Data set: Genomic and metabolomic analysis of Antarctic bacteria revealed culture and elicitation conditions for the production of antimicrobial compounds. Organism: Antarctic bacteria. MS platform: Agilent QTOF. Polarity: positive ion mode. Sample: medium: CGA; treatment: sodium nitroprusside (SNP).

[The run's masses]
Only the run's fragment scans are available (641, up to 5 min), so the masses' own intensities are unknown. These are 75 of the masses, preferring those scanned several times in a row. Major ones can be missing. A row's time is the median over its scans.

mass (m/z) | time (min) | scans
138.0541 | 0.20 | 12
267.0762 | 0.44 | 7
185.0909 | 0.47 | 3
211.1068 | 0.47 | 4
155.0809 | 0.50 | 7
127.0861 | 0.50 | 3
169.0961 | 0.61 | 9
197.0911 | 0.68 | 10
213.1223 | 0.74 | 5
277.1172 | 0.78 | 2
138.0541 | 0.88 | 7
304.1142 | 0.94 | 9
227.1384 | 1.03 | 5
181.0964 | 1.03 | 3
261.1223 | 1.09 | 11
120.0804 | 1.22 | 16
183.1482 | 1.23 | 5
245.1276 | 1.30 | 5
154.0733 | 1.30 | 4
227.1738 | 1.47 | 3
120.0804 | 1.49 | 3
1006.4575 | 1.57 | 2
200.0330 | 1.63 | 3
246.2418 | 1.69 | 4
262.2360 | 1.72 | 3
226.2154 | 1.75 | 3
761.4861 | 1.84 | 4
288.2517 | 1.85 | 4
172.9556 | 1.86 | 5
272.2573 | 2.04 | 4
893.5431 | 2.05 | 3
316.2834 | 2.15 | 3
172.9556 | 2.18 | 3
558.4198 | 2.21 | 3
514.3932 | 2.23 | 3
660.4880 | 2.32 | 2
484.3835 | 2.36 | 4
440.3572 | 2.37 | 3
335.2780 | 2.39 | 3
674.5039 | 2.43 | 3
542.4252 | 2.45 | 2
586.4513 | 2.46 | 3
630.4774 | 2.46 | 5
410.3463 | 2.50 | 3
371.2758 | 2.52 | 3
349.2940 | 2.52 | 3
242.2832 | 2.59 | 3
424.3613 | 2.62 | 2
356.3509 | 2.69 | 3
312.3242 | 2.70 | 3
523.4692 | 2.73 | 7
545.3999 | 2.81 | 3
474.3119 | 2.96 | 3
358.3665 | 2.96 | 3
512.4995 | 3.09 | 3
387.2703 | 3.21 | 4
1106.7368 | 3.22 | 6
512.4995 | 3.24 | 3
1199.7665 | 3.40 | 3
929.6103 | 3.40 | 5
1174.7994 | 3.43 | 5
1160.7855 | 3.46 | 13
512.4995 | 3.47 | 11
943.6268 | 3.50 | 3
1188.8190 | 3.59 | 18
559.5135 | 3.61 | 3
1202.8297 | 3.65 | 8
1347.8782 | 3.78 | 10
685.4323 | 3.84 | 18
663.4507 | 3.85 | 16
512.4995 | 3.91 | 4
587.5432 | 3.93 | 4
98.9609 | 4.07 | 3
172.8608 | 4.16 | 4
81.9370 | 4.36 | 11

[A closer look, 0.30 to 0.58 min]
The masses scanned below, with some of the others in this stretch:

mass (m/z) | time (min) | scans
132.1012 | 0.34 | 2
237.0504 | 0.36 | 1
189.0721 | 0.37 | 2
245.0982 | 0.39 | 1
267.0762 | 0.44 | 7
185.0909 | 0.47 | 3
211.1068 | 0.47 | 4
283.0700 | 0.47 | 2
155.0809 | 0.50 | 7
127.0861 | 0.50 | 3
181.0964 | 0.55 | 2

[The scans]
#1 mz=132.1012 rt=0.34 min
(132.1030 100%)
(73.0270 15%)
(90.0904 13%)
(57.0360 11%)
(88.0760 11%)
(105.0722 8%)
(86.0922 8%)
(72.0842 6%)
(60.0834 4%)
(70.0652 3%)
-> Mass differences fit C2H2O to 90.0904, C3H9N to 73.0270. By mass alone: 90.0904 C4H12NO+, 88.0760 C4H10NO+, 73.0270 C3H5O2+, 70.0652 C4H8N+. Commonly read as 70.0652 (proline immonium), though other structures fit. No formula scored well. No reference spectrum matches.

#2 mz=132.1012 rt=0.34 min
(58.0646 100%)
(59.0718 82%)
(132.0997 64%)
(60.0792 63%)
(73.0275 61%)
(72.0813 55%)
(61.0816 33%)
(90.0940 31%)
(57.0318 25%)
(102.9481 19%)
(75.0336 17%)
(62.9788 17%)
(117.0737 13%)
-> Mass differences fit C3H9N to 73.0275, C2H4O2 to 72.0813. Tentative formulas, best first: C6H14NO2+, score 0.56. If C6H14NO2+: fragment formulas: 73.0275 C3H5O2+, 72.0813 C4H10N+, 60.0792 C3H10N+, 58.0646 C3H8N+, 57.0318 C3H5O+. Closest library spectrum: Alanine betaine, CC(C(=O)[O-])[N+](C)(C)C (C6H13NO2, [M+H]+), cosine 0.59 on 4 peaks; too weak to name it.

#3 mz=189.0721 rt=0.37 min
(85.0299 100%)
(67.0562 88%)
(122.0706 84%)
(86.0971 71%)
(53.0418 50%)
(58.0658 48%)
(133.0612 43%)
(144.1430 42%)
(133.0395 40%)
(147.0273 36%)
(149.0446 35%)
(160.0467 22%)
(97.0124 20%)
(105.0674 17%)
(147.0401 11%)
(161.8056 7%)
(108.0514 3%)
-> No formula scored well. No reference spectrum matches.

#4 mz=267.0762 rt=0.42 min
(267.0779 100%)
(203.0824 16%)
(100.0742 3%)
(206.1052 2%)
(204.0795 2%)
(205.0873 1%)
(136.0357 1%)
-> Best ion formula, uncertain: C10H16N2NaO3S+. A better scan would help confirm this.

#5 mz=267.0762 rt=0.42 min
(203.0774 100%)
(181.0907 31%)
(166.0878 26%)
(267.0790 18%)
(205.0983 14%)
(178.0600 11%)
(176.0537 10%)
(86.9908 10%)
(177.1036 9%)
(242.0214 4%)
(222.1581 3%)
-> Best ion formula, uncertain: C10H16N2NaO3S+. A better scan would help confirm this. Estimated probability 0.69.
Peak assignments:
267.0790: C10H16N2NaO3S+ (precursor)
203.0774: C9H12N2NaO2+ (loss of CH4OS)
176.0537: C10H10NS+
86.9908: C3H3OS+
Chance of each structure for C10H16N2O3S [M+Na]+:
Cyclo(L-Pro-OMet), C[S+]([O-])CCC1NC(=O)C2CCCN2C1=O (0.26)
none of these (0.74)

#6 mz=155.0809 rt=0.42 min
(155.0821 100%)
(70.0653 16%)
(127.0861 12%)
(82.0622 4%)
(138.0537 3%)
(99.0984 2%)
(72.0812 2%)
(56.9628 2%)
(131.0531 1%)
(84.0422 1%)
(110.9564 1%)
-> [M+H]+ of C7H10N2O2; probably Cyclo-prolylglycine, O=C1NCC(=O)N2CCCC12 or a near isomer. Estimated probability 0.86. Class: Carboxylic acids and derivatives.
Peak assignments:
155.0821: C7H11N2O2+ (precursor)
138.0537: C7H8NO2+ (loss of NH3)
127.0861: C6H11N2O+ (loss of CO)
72.0812: C4H10N+ (loss of C3HNO2)
70.0653: C4H8N+ (loss of C3H3NO2)

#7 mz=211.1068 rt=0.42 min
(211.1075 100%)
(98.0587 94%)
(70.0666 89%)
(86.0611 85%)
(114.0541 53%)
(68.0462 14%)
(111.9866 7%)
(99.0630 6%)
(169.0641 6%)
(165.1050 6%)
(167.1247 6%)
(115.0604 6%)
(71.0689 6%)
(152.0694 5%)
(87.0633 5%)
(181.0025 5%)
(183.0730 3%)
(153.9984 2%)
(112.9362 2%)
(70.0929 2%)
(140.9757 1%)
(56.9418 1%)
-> Ion C10H15N2O3+, likely [M+H]+ of C10H14N2O3; structure open. Estimated probability 0.83. Class: Carboxylic acids and derivatives. A better scan would help confirm this.
Peak assignments:
211.1075: C10H15N2O3+ (precursor)
152.0694: C8H10NO2+ (loss of C2H5NO)
114.0541: C5H8NO2+ (loss of C5H7NO)
98.0587: C5H8NO+
86.0611: C4H8NO+
Chance of each structure for C10H14N2O3 [M+H]+:
Cyclic-Pro-hyp, O=C1C2CC(O)CN2C(=O)C2CCCN12 (0.48)
C=CCC1C(=O)N2CCCC2C(=O)N1O (0.06)
none of these (0.46)

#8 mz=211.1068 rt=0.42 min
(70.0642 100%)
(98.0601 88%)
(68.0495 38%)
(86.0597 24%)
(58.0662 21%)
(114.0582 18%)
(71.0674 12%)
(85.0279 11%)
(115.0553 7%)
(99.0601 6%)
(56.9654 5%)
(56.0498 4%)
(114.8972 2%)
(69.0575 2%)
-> [M+H]+ of C10H14N2O3; a weak lead is Cyclic-Pro-hyp, O=C1C2CC(O)CN2C(=O)C2CCCN12 or something close to it. Estimated probability 0.57. Class: Carboxylic acids and derivatives.
Peak assignments:
115.0553: C9H7+
98.0601: C5H8NO+
86.0597: C4H8NO+
85.0279: C4H5O2+
70.0642: C4H8N+
68.0495: C4H6N+
58.0662: C3H8N+

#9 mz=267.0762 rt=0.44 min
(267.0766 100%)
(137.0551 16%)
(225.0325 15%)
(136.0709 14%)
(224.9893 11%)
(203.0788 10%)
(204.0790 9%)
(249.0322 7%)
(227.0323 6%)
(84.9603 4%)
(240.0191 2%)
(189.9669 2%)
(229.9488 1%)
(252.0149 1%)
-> Best ion formula, uncertain: C10H16N2NaO3S+. A better scan would help confirm this.

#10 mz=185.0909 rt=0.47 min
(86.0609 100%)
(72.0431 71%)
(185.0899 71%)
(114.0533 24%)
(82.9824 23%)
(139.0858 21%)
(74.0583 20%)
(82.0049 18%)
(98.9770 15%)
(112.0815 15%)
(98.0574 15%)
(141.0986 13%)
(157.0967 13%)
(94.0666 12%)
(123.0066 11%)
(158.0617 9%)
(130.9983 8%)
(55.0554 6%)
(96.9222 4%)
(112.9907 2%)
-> Ion C8H13N2O3+, likely [M+H]+ of C8H12N2O3; structure open. Estimated probability 0.92.
Peak assignments:
185.0899: C8H13N2O3+ (precursor)
157.0967: C7H13N2O2+ (loss of CO)
139.0858: C7H11N2O+ (loss of CH2O2)
114.0533: C5H8NO2+ (loss of C3H5NO)
86.0609: C4H8NO+ (loss of C4H5NO2)
74.0583: C3H8NO+
72.0431: C3H6NO+
55.0554: C4H7+
Chance of each structure for C8H12N2O3 [M+H]+:
S,R,R-cyclo(Ala, OHPro), CC1N=C(O)C2CC(O)CN2C1=O (0.11)
none of these (0.89)

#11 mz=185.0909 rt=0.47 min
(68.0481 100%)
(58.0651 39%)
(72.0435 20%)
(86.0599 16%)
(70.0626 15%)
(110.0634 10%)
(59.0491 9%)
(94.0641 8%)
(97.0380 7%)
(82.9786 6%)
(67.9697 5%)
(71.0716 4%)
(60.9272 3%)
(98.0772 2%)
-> Ion C8H13N2O3+, likely [M+H]+ of C8H12N2O3; structure open. Estimated probability 0.92.
Peak assignments:
97.0380: C4H5N2O+ (loss of C4H8O2)
94.0641: C6H8N+ (loss of C2H5NO3)
86.0599: C4H8NO+ (loss of C4H5NO2)
72.0435: C3H6NO+
68.0481: C4H6N+
59.0491: C3H7O+
58.0651: C3H8N+
Chance of each structure for C8H12N2O3 [M+H]+:
S,R,R-cyclo(Ala, OHPro), CC1N=C(O)C2CC(O)CN2C1=O (0.21)
none of these (0.79)

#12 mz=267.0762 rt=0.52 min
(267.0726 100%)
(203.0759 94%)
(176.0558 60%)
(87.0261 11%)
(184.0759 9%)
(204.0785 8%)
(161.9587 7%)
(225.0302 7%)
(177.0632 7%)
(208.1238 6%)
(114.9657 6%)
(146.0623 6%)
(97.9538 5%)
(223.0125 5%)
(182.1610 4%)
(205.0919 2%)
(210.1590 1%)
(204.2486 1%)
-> Tentative formulas, best first: C12H15N2O3S+, score 0.09. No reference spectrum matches.

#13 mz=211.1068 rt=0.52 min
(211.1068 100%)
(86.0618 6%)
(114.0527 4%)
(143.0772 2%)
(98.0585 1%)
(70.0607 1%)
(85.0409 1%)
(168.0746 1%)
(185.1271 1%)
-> Ion formula C10H15N2O3+; adduct and structure open. A better scan would help confirm this.

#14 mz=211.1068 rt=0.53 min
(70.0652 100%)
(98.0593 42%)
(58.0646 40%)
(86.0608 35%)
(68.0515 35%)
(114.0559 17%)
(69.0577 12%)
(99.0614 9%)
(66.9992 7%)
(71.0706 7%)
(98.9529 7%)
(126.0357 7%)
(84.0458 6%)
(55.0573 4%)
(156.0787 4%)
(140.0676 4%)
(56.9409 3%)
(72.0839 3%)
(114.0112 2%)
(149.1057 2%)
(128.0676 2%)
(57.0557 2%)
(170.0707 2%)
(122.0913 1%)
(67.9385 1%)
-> Ion C10H15N2O3+, likely [M+H]+ of C10H14N2O3; structure open. Estimated probability 0.97. Class: Carboxylic acids and derivatives.
Peak assignments:
114.0559: C5H8NO2+ (loss of C5H7NO)
98.0593: C5H8NO+
86.0608: C4H8NO+
70.0652: C4H8N+
58.0646: C3H8N+
Chance of each structure for C10H14N2O3 [M+H]+:
Cyclic-Pro-hyp, O=C1C2CC(O)CN2C(=O)C2CCCN12 (0.47)
none of these (0.53)

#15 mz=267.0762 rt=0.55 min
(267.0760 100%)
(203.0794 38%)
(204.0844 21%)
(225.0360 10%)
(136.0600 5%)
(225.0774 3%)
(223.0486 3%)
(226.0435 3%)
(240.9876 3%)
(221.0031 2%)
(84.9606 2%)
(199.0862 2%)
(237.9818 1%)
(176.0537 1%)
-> Best ion formula, uncertain: C10H16N2NaO3S+. Estimated probability 0.70.
Peak assignments:
267.0760: C10H16N2NaO3S+ (precursor)
223.0486: C8H12N2NaO2S+ (loss of C2H4O)
203.0794: C9H12N2NaO2+ (loss of CH4OS)
Chance of each structure for C10H16N2O3S [M+Na]+:
Cyclo(L-Pro-OMet), C[S+]([O-])CCC1NC(=O)C2CCCN2C1=O (0.41)
none of these (0.59)

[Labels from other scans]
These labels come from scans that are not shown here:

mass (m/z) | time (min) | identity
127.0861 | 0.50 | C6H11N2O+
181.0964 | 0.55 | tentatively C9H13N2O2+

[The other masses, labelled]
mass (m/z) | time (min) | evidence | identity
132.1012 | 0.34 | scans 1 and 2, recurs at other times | unknown (perhaps background, or a peak's tail)
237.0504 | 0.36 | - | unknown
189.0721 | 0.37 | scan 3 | unknown
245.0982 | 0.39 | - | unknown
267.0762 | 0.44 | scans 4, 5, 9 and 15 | tentatively C10H16N2NaO3S+
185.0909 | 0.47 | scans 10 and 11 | probably C8H12N2O3 [M+H]+
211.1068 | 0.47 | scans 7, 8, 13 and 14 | tentatively Cyclic-Pro-hyp or an isomer, C10H14N2O3 [M+H]+
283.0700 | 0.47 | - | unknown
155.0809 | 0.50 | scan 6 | likely Cyclo-prolylglycine or an isomer, C7H10N2O2 [M+H]+